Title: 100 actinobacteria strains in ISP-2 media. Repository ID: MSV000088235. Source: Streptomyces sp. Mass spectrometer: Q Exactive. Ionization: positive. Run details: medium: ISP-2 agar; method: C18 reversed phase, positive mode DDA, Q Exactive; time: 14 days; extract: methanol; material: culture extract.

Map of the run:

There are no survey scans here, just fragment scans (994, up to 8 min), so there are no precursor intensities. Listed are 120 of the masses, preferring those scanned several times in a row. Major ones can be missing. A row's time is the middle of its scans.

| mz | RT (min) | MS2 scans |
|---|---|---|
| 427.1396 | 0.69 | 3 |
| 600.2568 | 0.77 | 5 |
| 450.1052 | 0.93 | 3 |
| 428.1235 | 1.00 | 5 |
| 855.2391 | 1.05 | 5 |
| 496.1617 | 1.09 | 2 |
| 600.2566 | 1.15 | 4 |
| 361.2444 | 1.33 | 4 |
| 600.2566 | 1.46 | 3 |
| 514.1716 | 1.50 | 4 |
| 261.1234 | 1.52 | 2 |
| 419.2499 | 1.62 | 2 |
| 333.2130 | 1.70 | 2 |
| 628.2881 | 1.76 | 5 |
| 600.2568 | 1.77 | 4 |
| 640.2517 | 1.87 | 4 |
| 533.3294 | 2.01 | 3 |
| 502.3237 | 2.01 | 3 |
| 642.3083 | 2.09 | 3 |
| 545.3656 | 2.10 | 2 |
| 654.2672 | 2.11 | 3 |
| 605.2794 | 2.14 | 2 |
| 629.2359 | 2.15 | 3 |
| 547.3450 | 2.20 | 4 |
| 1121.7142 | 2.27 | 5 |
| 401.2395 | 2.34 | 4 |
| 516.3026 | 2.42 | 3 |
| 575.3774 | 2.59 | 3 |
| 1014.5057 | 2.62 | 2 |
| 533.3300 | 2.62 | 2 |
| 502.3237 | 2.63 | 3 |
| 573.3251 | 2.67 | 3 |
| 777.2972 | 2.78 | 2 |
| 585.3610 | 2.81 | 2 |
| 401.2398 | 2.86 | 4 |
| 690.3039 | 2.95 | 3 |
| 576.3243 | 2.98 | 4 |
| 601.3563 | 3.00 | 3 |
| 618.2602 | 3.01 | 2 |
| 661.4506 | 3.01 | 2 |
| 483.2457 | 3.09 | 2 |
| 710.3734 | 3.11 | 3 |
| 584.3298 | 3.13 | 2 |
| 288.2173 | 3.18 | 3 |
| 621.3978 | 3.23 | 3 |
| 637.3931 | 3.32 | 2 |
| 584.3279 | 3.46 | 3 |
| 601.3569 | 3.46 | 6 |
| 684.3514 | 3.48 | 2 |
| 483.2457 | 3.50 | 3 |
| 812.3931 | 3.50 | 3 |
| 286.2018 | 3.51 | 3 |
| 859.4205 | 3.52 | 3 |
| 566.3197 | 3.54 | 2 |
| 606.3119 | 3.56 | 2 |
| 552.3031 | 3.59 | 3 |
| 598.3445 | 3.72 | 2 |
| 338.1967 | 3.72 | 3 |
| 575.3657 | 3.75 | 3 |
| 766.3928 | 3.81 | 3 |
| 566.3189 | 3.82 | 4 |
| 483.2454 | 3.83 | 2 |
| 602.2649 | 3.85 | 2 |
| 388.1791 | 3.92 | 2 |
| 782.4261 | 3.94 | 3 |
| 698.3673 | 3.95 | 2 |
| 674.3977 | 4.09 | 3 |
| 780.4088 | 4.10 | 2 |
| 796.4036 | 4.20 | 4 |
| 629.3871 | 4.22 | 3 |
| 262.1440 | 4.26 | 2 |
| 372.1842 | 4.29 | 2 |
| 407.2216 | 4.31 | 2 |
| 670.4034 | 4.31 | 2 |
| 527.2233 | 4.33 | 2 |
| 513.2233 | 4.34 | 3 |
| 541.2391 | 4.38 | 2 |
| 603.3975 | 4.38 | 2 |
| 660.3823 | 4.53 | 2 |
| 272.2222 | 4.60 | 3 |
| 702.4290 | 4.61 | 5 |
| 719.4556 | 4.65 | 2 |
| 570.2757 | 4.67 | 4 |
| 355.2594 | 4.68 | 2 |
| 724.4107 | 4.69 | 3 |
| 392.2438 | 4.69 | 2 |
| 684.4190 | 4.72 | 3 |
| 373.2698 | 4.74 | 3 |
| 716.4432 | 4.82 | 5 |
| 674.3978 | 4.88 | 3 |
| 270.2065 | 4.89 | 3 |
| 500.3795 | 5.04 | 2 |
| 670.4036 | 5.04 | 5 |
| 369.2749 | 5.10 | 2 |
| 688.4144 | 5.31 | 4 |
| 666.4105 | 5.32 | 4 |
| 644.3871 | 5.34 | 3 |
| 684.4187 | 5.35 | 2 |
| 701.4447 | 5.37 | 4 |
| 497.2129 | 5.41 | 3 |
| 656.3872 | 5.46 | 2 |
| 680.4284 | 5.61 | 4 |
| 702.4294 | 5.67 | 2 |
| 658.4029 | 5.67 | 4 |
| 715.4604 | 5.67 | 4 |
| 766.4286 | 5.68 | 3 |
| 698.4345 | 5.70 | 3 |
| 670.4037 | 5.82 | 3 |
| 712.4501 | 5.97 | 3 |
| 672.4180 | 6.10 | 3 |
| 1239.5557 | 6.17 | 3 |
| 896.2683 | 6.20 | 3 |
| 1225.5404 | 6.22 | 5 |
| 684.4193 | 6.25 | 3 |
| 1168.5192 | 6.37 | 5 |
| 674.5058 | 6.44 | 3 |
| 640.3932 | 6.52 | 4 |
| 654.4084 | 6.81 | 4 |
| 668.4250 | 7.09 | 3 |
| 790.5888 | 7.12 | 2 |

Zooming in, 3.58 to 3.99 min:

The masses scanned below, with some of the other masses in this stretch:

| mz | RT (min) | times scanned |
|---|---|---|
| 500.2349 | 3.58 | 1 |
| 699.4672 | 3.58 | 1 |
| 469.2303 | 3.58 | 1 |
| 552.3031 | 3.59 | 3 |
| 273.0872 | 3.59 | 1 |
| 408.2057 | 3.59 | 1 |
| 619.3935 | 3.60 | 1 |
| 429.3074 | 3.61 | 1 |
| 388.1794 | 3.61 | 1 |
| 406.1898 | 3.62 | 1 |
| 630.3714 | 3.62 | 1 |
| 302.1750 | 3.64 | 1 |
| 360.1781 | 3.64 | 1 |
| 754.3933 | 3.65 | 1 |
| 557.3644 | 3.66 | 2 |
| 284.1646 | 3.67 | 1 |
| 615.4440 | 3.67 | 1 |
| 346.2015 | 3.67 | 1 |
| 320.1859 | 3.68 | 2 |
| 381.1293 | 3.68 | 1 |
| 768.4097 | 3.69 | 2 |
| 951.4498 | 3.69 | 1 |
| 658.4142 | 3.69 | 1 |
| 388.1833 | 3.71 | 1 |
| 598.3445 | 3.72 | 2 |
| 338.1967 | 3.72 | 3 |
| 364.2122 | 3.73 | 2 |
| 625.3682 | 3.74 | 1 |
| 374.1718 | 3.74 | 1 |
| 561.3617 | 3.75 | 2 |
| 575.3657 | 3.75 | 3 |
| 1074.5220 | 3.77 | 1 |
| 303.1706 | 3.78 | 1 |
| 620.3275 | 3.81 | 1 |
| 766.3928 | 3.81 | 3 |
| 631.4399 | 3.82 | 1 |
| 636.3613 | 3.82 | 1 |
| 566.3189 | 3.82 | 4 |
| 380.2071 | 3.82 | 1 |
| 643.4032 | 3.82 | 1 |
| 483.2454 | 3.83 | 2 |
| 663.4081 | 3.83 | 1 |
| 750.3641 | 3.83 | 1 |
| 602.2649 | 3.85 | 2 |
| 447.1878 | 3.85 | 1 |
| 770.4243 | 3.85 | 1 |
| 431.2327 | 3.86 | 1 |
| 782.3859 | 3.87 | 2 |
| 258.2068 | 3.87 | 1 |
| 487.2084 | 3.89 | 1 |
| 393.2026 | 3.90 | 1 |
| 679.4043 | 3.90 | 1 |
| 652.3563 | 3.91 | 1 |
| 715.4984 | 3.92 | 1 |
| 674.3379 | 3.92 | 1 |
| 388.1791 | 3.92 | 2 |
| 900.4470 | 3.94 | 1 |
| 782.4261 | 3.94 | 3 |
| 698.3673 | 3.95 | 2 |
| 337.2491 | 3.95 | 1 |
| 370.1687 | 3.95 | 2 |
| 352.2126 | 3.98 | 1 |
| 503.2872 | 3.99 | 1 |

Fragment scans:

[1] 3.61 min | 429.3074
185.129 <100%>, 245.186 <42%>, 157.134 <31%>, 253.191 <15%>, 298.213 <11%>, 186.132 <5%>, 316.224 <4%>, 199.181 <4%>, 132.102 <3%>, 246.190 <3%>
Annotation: Ion C21H41N4O5+, likely [M+H]+ of C21H40N4O5; structure open. Estimated probability 0.98. Likely class: Polypeptides.
Fragment ions: 316.224 = C15H30N3O4+ (C6H11NO lost); 298.213 = C15H28N3O3+ (C6H13NO2 lost); 253.191 = C14H25N2O2+ (C7H16N2O3 lost); 245.186 = C12H25N2O3+ (C9H16N2O2 lost); 185.129 = C9H17N2O2+; 157.134 = C8H17N2O+

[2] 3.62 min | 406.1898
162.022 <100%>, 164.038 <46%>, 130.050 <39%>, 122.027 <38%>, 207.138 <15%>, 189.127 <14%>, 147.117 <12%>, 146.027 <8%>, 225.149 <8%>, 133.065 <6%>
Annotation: Ion C18H32NO7S+, likely [M+H]+ of C18H31NO7S; structure open. Estimated probability 0.80.
Fragment ions: 225.149 = C13H21O3+ (C5H11NO4S lost); 207.138 = C13H19O2+ (C5H13NO5S lost); 189.127 = C13H17O+; 164.038 = C5H10NO3S+; 162.022 = C5H8NO3S+; 147.117 = C11H15+; 146.027 = C5H8NO2S+; 133.065 = C9H9O+; 130.050 = C5H8NO3+; 122.027 = C3H8NO2S+

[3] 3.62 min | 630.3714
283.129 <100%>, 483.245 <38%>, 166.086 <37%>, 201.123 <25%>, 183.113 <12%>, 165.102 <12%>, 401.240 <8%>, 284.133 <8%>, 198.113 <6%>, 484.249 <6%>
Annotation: Tentative formulas, best first: C29H52N5O10+, score 0.72. The first would be C29H51N5O10 as [M+H]+. Under C29H52N5O10+: assigned product ions: 483.245 C22H35N4O8+, 283.129 C13H19N2O5+, 198.113 C10H16NO3+, 183.113 C9H15N2O2+, 166.086 C9H12NO2+, 165.102 C9H13N2O+.

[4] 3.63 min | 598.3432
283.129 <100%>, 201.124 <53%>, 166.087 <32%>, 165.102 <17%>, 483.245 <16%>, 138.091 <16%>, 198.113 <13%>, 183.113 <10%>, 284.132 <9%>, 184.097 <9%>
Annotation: Best ion formula, uncertain: C26H49N5NaO9+. This ion alone may not settle the call. Estimated probability 0.73.
Fragment ions: 283.129 = C13H19N2O5+; 198.113 = C10H16NO3+; 184.097 = C9H14NO3+; 183.113 = C9H15N2O2+; 166.087 = C9H12NO2+; 165.102 = C9H13N2O+; 138.091 = C8H12NO+

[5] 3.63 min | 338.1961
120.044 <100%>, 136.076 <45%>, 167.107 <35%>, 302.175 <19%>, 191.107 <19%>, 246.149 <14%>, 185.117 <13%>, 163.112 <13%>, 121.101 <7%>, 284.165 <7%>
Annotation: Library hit: 9-(4-Aminophenyl)-3,7-dihydroxy-2,4,6-trimethyl-9-oxo-nonanoic acid; C18H27NO5; [M+H]+; c1(C(=O)CC(O)C(C)CC(C)C(O)C(C)C(=O)O)ccc(N)cc1. Compound class: Organic oxygen compounds > Organooxygen compounds.
Fragment ions: 302.175 = C18H24NO3+ (2 H2O lost); 284.165 = C18H22NO2+ (3 H2O lost); 246.149 = C15H20NO2+ (C3H8O3 lost); 191.107 = C12H15O2+ (C6H13NO3 lost); 185.117 = C10H17O3+ (C8H11NO2 lost); 167.107 = C10H15O2+ (C8H13NO3 lost); 163.112 = C11H15O+ (C7H13NO4 lost); 136.076 = C8H10NO+ (piece *CC(=O)c1ccc(N)cc1); 121.101 = C9H13+; 120.044 = C7H6NO+ (piece *C(=O)c1ccc(N)cc1)

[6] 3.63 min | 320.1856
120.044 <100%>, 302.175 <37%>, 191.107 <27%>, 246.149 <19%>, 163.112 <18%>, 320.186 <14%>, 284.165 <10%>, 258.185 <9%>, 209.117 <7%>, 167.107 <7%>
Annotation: Appears at about the same time as scan 5, and together they fit one molecule, C18H27NO5, as [M+H]+ there and [M+H-H2O]+ here. So this ion is probably C18H26NO4+.
Fragment ions: 320.186 = C18H26NO4+ precursor; 302.175 = C18H24NO3+ (H2O lost); 284.165 = C18H22NO2+ (2 H2O lost); 258.185 = C17H24NO+ (CH2O3 lost); 246.149 = C15H20NO2+ (C3H6O2 lost); 209.117 = C12H17O3+ (C6H9NO lost); 191.107 = C12H15O2+ (C6H11NO2 lost); 167.107 = C10H15O2+ (C8H11NO2 lost); 163.112 = C11H15O+ (C7H11NO3 lost); 120.044 = C7H6NO+

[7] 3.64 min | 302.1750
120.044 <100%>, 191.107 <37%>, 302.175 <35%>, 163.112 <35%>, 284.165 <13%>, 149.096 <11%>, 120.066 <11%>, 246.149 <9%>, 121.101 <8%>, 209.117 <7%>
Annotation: Comes out with scan 5, and the two masses fit one molecule, C18H27NO5, as [M+H]+ there and [M+H-2H2O]+ here. That would make the ion C18H24NO3+.
Fragment ions: 302.175 = C18H24NO3+ precursor; 284.165 = C18H22NO2+ (H2O lost); 246.149 = C15H20NO2+ (C3H4O lost); 209.117 = C12H17O3+ (C6H7N lost); 191.107 = C12H15O2+ (C6H9NO lost); 163.112 = C11H15O+ (C7H9NO2 lost); 149.096 = C10H13O+ (C8H11NO2 lost); 121.101 = C9H13+ (C9H11NO3 lost); 120.066 = C4H10NO3+ (C14H14 lost); 120.044 = C7H6NO+ (C11H18O2 lost)

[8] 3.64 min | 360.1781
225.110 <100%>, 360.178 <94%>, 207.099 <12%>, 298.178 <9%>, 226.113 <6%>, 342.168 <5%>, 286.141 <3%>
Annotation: Comes out with scan 5, and the two masses fit one molecule, C18H27NO5, as [M+H]+ there and [M+Na]+ here. Going by this scan only: [M+Na]+ of C18H27NO5; best candidate, uncertain: CC(CC(C)C(O)C(C)C(=O)O)C(O)CC(=O)c1ccc(N)cc1. Estimated probability 0.63.
Fragment ions: 360.178 = C18H27NNaO5+ precursor; 342.168 = C18H25NNaO4+ (H2O lost); 298.178 = C17H25NNaO2+ (CH2O3 lost); 225.110 = C10H18NaO4+ (C8H9NO lost); 207.099 = C10H16NaO3+ (C8H11NO2 lost)
Possible structures for C18H27NO5 [M+Na]+ (probability): CC(CC(C)C(O)C(C)C(=O)O)C(O)CC(=O)c1ccc(N)cc1 63%; something else 37%

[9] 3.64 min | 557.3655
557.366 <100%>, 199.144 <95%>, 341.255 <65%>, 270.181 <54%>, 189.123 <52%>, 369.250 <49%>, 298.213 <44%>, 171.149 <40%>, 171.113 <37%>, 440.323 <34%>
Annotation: Ion C26H49N6O7+, likely [M+H]+ of C26H48N6O7; structure open. Estimated probability 0.89.
Fragment ions: 557.366 = C26H49N6O7+ precursor; 440.323 = C22H42N5O4+ (C4H7NO3 lost); 369.250 = C18H33N4O4+ (C8H16N2O3 lost); 341.255 = C17H33N4O3+; 298.213 = C15H28N3O3+; 270.181 = C13H24N3O3+; 199.144 = C10H19N2O2+; 189.123 = C8H17N2O3+; 171.149 = C9H19N2O+; 171.113 = C8H15N2O2+

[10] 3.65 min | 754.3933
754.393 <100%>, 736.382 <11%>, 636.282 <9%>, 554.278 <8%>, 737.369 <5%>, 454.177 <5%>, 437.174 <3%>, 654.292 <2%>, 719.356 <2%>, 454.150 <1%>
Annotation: Losses from the precursor: NH3 to 737.369, H2O to 736.382, H2O + NH3 to 719.356.

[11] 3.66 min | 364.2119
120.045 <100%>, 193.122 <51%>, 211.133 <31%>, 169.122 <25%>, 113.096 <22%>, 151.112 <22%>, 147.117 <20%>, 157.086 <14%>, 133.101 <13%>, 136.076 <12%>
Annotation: Tentatively CC(C=CC(=O)O)C(O)C(C)CC(C)C(O)CC(=O)c1ccc(N)cc1 or a related isomer (C20H29NO5, [M+H]+). Estimated probability 0.50.
Fragment ions: 211.133 = C12H19O3+ (C8H11NO2 lost); 193.122 = C12H17O2+ (C8H13NO3 lost); 169.122 = C10H17O2+ (C10H13NO3 lost); 157.086 = C8H13O3+; 151.112 = C10H15O+; 147.117 = C11H15+; 136.076 = C8H10NO+; 133.101 = C10H13+; 120.045 = C7H6NO+; 113.096 = C7H13O+
Possible structures for C20H29NO5 [M+H]+ (probability): CC(C=CC(=O)O)C(O)C(C)CC(C)C(O)CC(=O)c1ccc(N)cc1 14%; something else 86%

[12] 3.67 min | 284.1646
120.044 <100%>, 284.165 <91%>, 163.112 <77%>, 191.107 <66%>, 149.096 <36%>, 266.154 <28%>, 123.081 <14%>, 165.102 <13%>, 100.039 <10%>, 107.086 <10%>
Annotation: Ion C18H22NO2+, likely [M+H]+ of C18H21NO2; structure open. Estimated probability 0.84.
Fragment ions: 284.165 = C18H22NO2+ precursor; 266.154 = C18H20NO+ (H2O lost); 191.107 = C12H15O2+ (C6H7N lost); 163.112 = C11H15O+ (C7H7NO lost); 149.096 = C10H13O+ (C8H9NO lost); 123.081 = C8H11O+ (C10H11NO lost); 120.044 = C7H6NO+ (C11H16O lost); 107.086 = C8H11+ (C10H11NO2 lost); 100.039 = C4H6NO2+ (C14H16 lost)

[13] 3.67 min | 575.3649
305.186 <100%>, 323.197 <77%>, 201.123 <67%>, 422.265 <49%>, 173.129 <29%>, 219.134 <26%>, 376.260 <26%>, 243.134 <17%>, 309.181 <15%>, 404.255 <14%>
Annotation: Ion C27H51N4O9+, likely [M+H]+ of C27H50N4O9; structure open. Estimated probability 0.89.
Fragment ions: 422.265 = C24H38O6+•; 404.255 = C24H36O5+•; 376.260 = C23H36O4+•; 323.197 = C17H27N2O4+; 309.181 = C16H25N2O4+; 305.186 = C17H25N2O3+; 243.134 = C11H19N2O4+; 219.134 = C9H19N2O4+; 173.129 = C8H17N2O2+

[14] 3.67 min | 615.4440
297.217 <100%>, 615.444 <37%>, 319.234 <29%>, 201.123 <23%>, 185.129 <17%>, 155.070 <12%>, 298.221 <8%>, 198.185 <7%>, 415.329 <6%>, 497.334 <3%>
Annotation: Small ions: 155.070 C8H11O3+.

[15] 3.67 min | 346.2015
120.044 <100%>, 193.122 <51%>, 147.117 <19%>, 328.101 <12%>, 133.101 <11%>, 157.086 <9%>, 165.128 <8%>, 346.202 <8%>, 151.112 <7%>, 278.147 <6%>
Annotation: Comes out with scan 11, and together they fit one molecule, C20H29NO5, as [M+H]+ there and [M+H-H2O]+ here. The ion is then C20H28NO4+.
Fragment ions: 346.202 = C20H28NO4+ precursor; 193.122 = C12H17O2+ (C8H11NO2 lost); 165.128 = C11H17O+ (C9H11NO3 lost); 157.086 = C8H13O3+ (C12H15NO lost); 151.112 = C10H15O+ (C10H13NO3 lost); 147.117 = C11H15+ (C9H13NO4 lost); 133.101 = C10H13+; 120.044 = C7H6NO+

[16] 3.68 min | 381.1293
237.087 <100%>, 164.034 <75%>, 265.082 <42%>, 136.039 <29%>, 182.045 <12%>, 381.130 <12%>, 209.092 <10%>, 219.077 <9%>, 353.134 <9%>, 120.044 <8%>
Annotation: Ion C17H21N2O8+, likely [M+H]+ of C17H20N2O8; structure open. Estimated probability 0.94. Likely class: Benzene and substituted derivatives.
Fragment ions: 381.130 = C17H21N2O8+ precursor; 353.134 = C16H21N2O7+ (CO lost); 265.082 = C12H13N2O5+ (C5H8O3 lost); 237.087 = C11H13N2O4+ (C6H8O4 lost); 219.077 = C11H11N2O3+ (C6H10O5 lost); 209.092 = C10H13N2O3+ (C7H8O5 lost); 182.045 = C8H8NO4+ (C9H13NO4 lost); 164.034 = C8H6NO3+; 136.039 = C7H6NO2+; 120.044 = C7H6NO+
Possible structures for C17H20N2O8 [M+H]+ (probability): CC1OC(=O)C(NC(=O)c2cccc(NC=O)c2O)C(C)OC(=O)CC1O (in silico) 11%; something else 89%

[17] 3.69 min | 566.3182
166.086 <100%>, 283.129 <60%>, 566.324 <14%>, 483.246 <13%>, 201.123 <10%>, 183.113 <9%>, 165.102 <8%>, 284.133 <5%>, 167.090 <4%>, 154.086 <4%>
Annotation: Best ion formula, uncertain: C25H45N5NaO8+. This ion alone may not settle the call. Estimated probability 0.87.
Fragment ions: 283.129 = C13H19N2O5+; 183.113 = C9H15N2O2+; 166.086 = C9H12NO2+; 165.102 = C9H13N2O+

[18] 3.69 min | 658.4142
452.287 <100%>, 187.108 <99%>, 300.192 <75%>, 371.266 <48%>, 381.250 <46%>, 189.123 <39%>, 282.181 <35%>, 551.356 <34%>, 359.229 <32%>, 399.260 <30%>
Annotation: Ion C30H56N7O9+, likely [M+H]+ of C30H55N7O9; structure open. Estimated probability 0.98. Likely class: Carboxylic acids and derivatives.
Fragment ions: 551.356 = C27H47N6O6+ (C3H9NO3 lost); 371.266 = C18H35N4O4+; 359.229 = C16H31N4O5+; 300.192 = C14H26N3O4+; 282.181 = C14H24N3O3+; 189.123 = C8H17N2O3+; 187.108 = C8H15N2O3+

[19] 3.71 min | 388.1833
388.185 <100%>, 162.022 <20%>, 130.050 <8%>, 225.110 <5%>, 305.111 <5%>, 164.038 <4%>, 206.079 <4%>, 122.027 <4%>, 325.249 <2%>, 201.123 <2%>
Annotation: Small ions: 130.050 C5H8NO3+.

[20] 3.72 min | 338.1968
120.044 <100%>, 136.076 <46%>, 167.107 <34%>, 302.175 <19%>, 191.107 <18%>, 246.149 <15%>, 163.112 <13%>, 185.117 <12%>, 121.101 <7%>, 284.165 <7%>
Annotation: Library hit: 9-(4-Aminophenyl)-3,7-dihydroxy-2,4,6-trimethyl-9-oxo-nonanoic acid; C18H27NO5; [M+H]+; CC(CC(C)C(O)C(C)C(=O)O)C(O)CC(=O)c1ccc(N)cc1.
Fragment ions: 302.175 = C18H24NO3+ (2 H2O lost); 284.165 = C18H22NO2+ (3 H2O lost); 246.149 = C15H20NO2+ (C3H8O3 lost); 191.107 = C12H15O2+ (C6H13NO3 lost); 185.117 = C10H17O3+ (C8H11NO2 lost); 167.107 = C10H15O2+ (C8H13NO3 lost); 163.112 = C11H15O+ (C7H13NO4 lost); 136.076 = C8H10NO+ (piece *CC(=O)c1ccc(N)cc1); 121.101 = C9H13+; 120.044 = C7H6NO+ (piece *C(=O)c1ccc(N)cc1)

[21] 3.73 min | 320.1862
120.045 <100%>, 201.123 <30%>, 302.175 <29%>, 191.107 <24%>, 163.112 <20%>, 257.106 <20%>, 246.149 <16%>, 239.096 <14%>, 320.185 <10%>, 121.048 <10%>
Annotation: Comes out with scan 5, and together they fit one molecule, C18H27NO5, as [M+H]+ there and [M+H-H2O]+ here. So this ion is probably C18H26NO4+.
Fragment ions: 320.185 = C18H26NO4+ precursor; 302.175 = C18H24NO3+ (H2O lost); 246.149 = C15H20NO2+ (C3H6O2 lost); 191.107 = C12H15O2+ (C6H11NO2 lost); 163.112 = C11H15O+ (C7H11NO3 lost); 120.045 = C7H6NO+

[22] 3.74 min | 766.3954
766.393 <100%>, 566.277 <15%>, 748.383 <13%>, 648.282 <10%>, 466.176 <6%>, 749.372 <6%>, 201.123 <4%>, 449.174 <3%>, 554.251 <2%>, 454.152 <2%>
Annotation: Not annotated.

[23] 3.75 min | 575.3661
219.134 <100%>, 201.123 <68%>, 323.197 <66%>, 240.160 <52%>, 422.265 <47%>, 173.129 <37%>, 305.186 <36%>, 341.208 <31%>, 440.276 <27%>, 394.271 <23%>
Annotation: Ion C27H51N4O9+, likely [M+H]+ of C27H50N4O9; structure open. Estimated probability 0.92.
Fragment ions: 440.276 = C22H38N3O6+ (C5H13NO3 lost); 422.265 = C24H38O6+•; 394.271 = C21H36N3O4+ (C6H15NO5 lost); 341.208 = C17H29N2O5+; 323.197 = C17H27N2O4+; 305.186 = C17H25N2O3+; 240.160 = C13H22NO3+; 219.134 = C9H19N2O4+; 173.129 = C8H17N2O2+

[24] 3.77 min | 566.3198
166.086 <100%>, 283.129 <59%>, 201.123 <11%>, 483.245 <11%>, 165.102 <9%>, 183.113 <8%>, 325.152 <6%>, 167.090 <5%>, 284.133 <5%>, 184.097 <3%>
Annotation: Tentative formulas, best first: C25H49N3O9P+, score 0.12. Small ions: 166.086 C9H12NO2+, 165.102 C9H13N2O+.

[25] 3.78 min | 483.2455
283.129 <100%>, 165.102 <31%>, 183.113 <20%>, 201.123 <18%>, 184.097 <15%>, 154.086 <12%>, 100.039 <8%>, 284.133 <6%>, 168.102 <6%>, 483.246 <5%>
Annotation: Best ion formula, uncertain: C22H35N4O8+. Estimated probability 0.57.
Fragment ions: 483.246 = C22H35N4O8+ precursor; 283.129 = C13H19N2O5+; 184.097 = C9H14NO3+; 183.113 = C9H15N2O2+; 168.102 = C9H14NO2+; 165.102 = C9H13N2O+; 154.086 = C8H12NO2+; 100.039 = C4H6NO2+

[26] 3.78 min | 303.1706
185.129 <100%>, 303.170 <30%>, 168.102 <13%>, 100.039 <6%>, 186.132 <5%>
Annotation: Ion C17H23N2O3+, likely [M+H]+ of C17H22N2O3; structure open. Estimated probability 0.85.
Fragment ions: 303.170 = C17H23N2O3+ precursor; 185.129 = C9H17N2O2+ (C8H6O lost); 168.102 = C9H14NO2+ (C8H9NO lost); 100.039 = C4H6NO2+
Possible structures for C17H22N2O3 [M+H]+ (probability): O=C(Cc1ccccc1)NCCCCCN1C(=O)CCC1=O (in silico) 23%; something else 77%

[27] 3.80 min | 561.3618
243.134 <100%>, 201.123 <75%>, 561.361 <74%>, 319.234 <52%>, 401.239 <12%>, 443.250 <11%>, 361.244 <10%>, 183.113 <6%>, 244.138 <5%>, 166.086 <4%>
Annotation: C25H48N6O8, seen as [M+H]+. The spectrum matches deferoxamine, CC(=O)N(O)CCCCCNC(=O)CCC(=O)N(O)CCCCCNC(=O)CCC(=O)N(O)CCCCCN (MSI level 2).
Fragment ions: 561.361 = C25H49N6O8+ precursor; 443.250 = C20H35N4O7+ (C5H14N2O lost); 401.239 = C18H33N4O6+ (C7H16N2O2 lost); 361.244 = C16H33N4O5+; 319.234 = C14H31N4O4+ (piece *N(O)CCCCCNC(=O)CCC(=O)N(O)CCCCCN); 243.134 = C11H19N2O4+ (piece *C(=O)CCC(=O)NCCCCCN(O)C(C)=O); 183.113 = C9H15N2O2+; 166.086 = C9H12NO2+

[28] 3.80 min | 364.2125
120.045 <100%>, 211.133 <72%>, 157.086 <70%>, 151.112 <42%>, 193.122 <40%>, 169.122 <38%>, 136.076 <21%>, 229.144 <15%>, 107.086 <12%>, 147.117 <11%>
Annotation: Tentatively CC(C=CC(=O)O)C(O)C(C)CC(C)C(O)CC(=O)c1ccc(N)cc1 or a related isomer (C20H29NO5, [M+H]+). Estimated probability 0.50.
Fragment ions: 229.144 = C12H21O4+ (C8H9NO lost); 211.133 = C12H19O3+ (C8H11NO2 lost); 193.122 = C12H17O2+ (C8H13NO3 lost); 169.122 = C10H17O2+ (C10H13NO3 lost); 157.086 = C8H13O3+; 151.112 = C10H15O+; 147.117 = C11H15+; 136.076 = C8H10NO+; 120.045 = C7H6NO+; 107.086 = C8H11+
Possible structures for C20H29NO5 [M+H]+ (probability): CC(C=CC(=O)O)C(O)C(C)CC(C)C(O)CC(=O)c1ccc(N)cc1 14%; something else 86%

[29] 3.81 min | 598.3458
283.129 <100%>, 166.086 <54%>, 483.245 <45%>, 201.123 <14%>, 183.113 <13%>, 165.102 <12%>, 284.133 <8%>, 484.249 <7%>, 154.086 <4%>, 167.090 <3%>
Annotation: Tentative formulas, best first: C28H48N5O9+, score 0.24. Small ions: 166.086 C9H12NO2+, 165.102 C9H13N2O+.

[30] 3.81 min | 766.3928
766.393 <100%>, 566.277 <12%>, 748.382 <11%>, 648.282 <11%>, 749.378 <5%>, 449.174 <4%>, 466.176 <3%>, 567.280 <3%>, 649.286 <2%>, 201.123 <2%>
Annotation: Losses from the precursor: H2O to 748.382.

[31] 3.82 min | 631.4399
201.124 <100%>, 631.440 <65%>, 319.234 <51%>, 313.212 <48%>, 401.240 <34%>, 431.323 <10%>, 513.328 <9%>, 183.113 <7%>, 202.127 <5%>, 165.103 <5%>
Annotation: Best ion formula, uncertain: C30H59N6O8+. Estimated probability 0.51.
Fragment ions: 631.440 = C30H59N6O8+ precursor; 513.328 = C25H45N4O7+ (C5H14N2O lost); 431.323 = C21H43N4O5+; 401.240 = C18H33N4O6+; 319.234 = C14H31N4O4+; 313.212 = C16H29N2O4+; 183.113 = C9H15N2O2+; 165.103 = C9H13N2O+

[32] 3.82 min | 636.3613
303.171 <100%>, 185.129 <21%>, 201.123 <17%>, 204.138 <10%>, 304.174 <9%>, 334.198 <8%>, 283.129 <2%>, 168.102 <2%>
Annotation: Unknown.

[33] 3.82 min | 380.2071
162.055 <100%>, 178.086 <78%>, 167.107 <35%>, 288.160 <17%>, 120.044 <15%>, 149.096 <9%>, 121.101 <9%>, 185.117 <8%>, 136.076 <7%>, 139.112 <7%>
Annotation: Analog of 9-(4-Aminophenyl)-3,7-dihydroxy-2,4,6-trimethyl-9-oxo-nonanoic acid (CC(CC(C)C(O)C(C)C(=O)O)C(O)CC(=O)c1ccc(N)cc1); mass difference +42.0106, +C2H2O. 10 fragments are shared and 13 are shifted. That gives C20H29NO6 ([M+H]+). The link is tentative.
Fragment ions: 288.160 = C17H22NO3+ (C3H8O3 lost); 185.117 = C10H17O3+ (C10H13NO3 lost); 178.086 = C10H12NO2+; 167.107 = C10H15O2+; 162.055 = C9H8NO2+; 149.096 = C10H13O+; 139.112 = C9H15O+; 136.076 = C8H10NO+; 121.101 = C9H13+; 120.044 = C7H6NO+

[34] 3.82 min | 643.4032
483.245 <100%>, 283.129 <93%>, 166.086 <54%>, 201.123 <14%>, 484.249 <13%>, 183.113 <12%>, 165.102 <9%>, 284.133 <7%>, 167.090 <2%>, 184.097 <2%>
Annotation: Level 4: C30H54N6O9 | [M+H]+.
Fragment ions: 483.245 = C22H35N4O8+ (C8H20N2O lost); 283.129 = C13H19N2O5+; 183.113 = C9H15N2O2+; 166.086 = C9H12NO2+; 165.102 = C9H13N2O+

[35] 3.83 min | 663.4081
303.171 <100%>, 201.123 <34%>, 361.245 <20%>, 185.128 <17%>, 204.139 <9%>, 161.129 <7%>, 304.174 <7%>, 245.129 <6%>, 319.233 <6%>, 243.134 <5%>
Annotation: Ion C33H55N6O8+, likely [M+H]+ of C33H54N6O8; structure open. Estimated probability 0.97. Likely class: Benzene and substituted derivatives.
Fragment ions: 361.245 = C16H33N4O5+; 319.233 = C14H31N4O4+; 303.171 = C17H23N2O3+; 245.129 = C14H17N2O2+; 243.134 = C11H19N2O4+; 204.139 = C13H18NO+; 185.128 = C9H17N2O2+; 161.129 = C7H17N2O2+
Possible structures for C33H54N6O8 [M+H]+ (probability): CC(=O)NCCCCCN(O)C(=O)CCC(=O)NCCCCCN(O)C(=O)CCC(=O)NCCCCCNC(=O)Cc1ccccc1 (in silico) 10%; something else 90%

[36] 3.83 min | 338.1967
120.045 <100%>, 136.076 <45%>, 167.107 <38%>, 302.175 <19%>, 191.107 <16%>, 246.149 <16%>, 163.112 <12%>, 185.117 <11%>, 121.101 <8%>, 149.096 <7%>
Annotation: [M+H]+ of 9-(4-Aminophenyl)-3,7-dihydroxy-2,4,6-trimethyl-9-oxo-nonanoic acid (C18H27NO5); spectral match. C(C)(CC(C)C(O)CC(=O)c1ccc(N)cc1)C(O)C(C)C(=O)O. Compound class: Organooxygen compounds.
Fragment ions: 302.175 = C18H24NO3+ (2 H2O lost); 246.149 = C15H20NO2+ (C3H8O3 lost); 191.107 = C12H15O2+ (C6H13NO3 lost); 185.117 = C10H17O3+ (C8H11NO2 lost); 167.107 = C10H15O2+ (C8H13NO3 lost); 163.112 = C11H15O+ (C7H13NO4 lost); 149.096 = C10H13O+ (C8H15NO4 lost); 136.076 = C8H10NO+ (piece *CC(=O)c1ccc(N)cc1); 121.101 = C9H13+; 120.045 = C7H6NO+ (piece *C(=O)c1ccc(N)cc1)

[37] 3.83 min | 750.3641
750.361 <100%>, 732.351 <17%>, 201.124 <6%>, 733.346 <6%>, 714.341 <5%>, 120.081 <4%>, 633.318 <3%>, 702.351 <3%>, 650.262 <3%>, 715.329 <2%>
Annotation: Small ions: 120.081 C8H10N+.

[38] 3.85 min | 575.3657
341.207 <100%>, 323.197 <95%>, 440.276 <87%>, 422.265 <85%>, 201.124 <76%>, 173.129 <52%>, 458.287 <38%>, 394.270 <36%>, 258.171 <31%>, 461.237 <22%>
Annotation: Ion C27H51N4O9+, likely [M+H]+ of C27H50N4O9; structure open. Estimated probability 0.91.
Fragment ions: 461.237 = C20H35N3O9+•; 458.287 = C22H40N3O7+ (C5H11NO2 lost); 440.276 = C22H38N3O6+ (C5H13NO3 lost); 422.265 = C24H38O6+•; 394.270 = C21H36N3O4+ (C6H15NO5 lost); 341.207 = C17H29N2O5+; 323.197 = C17H27N2O4+; 258.171 = C13H24NO4+; 173.129 = C8H17N2O2+

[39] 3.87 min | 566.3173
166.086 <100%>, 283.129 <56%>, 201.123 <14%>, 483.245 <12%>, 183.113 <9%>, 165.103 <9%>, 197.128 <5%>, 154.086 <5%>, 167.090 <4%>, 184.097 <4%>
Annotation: Best ion formula, uncertain: C25H45N5NaO8+. This ion alone may not settle the call. Estimated probability 0.85.
Fragment ions: 283.129 = C13H19N2O5+; 197.128 = C10H17N2O2+; 183.113 = C9H15N2O2+; 166.086 = C9H12NO2+; 165.103 = C9H13N2O+; 154.086 = C8H12NO2+

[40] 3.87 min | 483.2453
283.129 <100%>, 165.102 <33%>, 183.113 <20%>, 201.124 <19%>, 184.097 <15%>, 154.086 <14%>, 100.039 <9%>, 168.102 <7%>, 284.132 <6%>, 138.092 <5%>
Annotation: Best ion formula, uncertain: C22H35N4O8+. Estimated probability 0.57.
Fragment ions: 283.129 = C13H19N2O5+; 184.097 = C9H14NO3+; 183.113 = C9H15N2O2+; 168.102 = C9H14NO2+; 165.102 = C9H13N2O+; 154.086 = C8H12NO2+; 138.092 = C8H12NO+; 100.039 = C4H6NO2+

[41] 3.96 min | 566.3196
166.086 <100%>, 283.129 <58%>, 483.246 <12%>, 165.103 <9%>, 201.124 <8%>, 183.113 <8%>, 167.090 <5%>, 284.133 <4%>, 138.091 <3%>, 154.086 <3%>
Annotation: Tentative formulas, best first: C25H49N3O9P+, score 0.10; C27H44N5O8+, score 0.10. Small ions: 166.086 C9H12NO2+, 165.103 C9H13N2O+.

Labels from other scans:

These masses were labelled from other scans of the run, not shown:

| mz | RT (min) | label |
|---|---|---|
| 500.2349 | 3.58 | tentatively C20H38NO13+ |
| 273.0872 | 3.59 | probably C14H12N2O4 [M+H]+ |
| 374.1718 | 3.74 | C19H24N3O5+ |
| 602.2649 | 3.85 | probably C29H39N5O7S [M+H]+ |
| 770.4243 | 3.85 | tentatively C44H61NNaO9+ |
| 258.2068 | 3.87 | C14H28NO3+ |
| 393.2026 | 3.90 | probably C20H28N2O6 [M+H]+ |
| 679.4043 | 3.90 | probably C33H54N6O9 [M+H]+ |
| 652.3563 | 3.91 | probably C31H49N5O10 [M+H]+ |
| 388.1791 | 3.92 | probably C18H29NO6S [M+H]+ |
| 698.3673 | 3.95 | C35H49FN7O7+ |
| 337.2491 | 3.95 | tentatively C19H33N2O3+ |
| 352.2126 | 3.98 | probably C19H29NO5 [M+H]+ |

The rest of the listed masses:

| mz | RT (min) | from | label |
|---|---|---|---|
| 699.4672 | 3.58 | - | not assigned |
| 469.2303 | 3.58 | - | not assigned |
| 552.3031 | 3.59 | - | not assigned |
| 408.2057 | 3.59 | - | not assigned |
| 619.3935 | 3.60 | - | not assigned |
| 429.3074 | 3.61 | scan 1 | probably C21H40N4O5 [M+H]+ |
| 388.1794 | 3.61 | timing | probably [M+H-H2O]+ of the molecule that gives 406.1898 (C18H31NO7S) |
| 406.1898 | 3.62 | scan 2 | probably C18H31NO7S [M+H]+ |
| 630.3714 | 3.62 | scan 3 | not assigned |
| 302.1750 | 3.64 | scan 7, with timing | probably [M+H-2H2O]+ of the molecule that gives 338.1967 (C18H27NO5) |
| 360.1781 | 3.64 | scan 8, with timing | tentatively CC(CC(C)C(O)C(C)C(=O)O)C(O)CC(=O)c1ccc(N)cc1, C18H27NO5 [M+Na]+, though it may just be [M+Na]+ of the molecule that gives 338.1967 (C18H27NO5) |
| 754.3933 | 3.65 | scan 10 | not assigned |
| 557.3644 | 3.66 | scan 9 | probably C26H48N6O7 [M+H]+ |
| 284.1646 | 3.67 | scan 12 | probably C18H21NO2 [M+H]+ |
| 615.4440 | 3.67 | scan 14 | not assigned |
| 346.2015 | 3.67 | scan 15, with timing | probably [M+H-H2O]+ of the molecule that gives 364.2122 (C20H29NO5) |
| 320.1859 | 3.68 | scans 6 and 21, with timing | probably [M+H-H2O]+ of the molecule that gives 338.1967 (C18H27NO5) |
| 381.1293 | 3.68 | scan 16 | probably C17H20N2O8 [M+H]+ |
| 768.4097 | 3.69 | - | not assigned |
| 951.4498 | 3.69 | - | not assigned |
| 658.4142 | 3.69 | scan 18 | probably C30H55N7O9 [M+H]+ |
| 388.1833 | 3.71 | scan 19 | not assigned |
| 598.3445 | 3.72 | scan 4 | tentatively C26H49N5NaO9+ |
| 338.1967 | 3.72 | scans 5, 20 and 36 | putatively 9-(4-Aminophenyl)-3,7-dihydroxy-2,4,6-trimethyl-9-oxo-nonanoic acid, C18H27NO5 [M+H]+ |
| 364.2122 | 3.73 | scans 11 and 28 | tentatively CC(C=CC(=O)O)C(O)C(C)CC(C)C(O)CC(=O)c1ccc(N)cc1 or an isomer, C20H29NO5 [M+H]+ |
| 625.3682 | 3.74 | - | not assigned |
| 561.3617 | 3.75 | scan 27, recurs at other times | putatively deferoxamine, C25H48N6O8 [M+H]+ (perhaps background, or a peak's tail) |
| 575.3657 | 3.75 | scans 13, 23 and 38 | probably C27H50N4O9 [M+H]+ |
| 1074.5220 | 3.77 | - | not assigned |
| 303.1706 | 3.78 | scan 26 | probably C17H22N2O3 [M+H]+ |
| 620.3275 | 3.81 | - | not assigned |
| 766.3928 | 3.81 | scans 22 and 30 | not assigned |
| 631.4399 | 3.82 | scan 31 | tentatively C30H59N6O8+ |
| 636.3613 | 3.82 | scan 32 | not assigned |
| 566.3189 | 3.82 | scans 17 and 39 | tentatively C25H45N5NaO8+ |
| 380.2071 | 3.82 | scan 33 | probably C20H29NO6 [M+H]+ |
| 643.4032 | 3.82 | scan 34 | probably C30H54N6O9 [M+H]+ |
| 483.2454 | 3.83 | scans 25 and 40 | tentatively C22H35N4O8+ |
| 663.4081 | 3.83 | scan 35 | probably C33H54N6O8 [M+H]+ |
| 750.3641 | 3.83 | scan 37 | not assigned |
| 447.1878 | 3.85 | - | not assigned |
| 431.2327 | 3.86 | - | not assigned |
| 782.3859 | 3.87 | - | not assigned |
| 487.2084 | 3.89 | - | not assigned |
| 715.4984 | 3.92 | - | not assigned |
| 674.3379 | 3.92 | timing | probably [M+Na]+ of the molecule that gives 652.3563 (C31H49N5O10) |
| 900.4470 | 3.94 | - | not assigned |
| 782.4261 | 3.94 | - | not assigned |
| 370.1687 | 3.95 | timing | probably [M+H-H2O]+ of the molecule that gives 388.1791 (C18H29NO6S) |
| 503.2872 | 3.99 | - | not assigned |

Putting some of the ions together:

- At 3.62 min, 2 masses probably come from one molecule, C18H31NO7S: 406.1898 [M+H]+ and 388.1794 [M+H-H2O]+.
- At 3.72 min, 3 masses probably come from one molecule, putatively 9-(4-Aminophenyl)-3,7-dihydroxy-2,4,6-trimethyl-9-oxo-nonanoic acid (C18H27NO5): 338.1967 [M+H]+, 320.1859 [M+H-H2O]+ and 302.1750 [M+H-2H2O]+.
- At 3.73 min, 2 masses probably come from one molecule, tentatively CC(C=CC(=O)O)C(O)C(C)CC(C)C(O)CC(=O)c1ccc(N)cc1 or an isomer (C20H29NO5): 364.2122 [M+H]+ and 346.2015 [M+H-H2O]+.
- At 3.91 min, 2 masses probably come from one molecule, C31H49N5O10: 652.3563 [M+H]+ and 674.3379 [M+Na]+.
- At 3.92 min, 2 masses probably come from one molecule, C18H29NO6S: 388.1791 [M+H]+ and 370.1687 [M+H-H2O]+.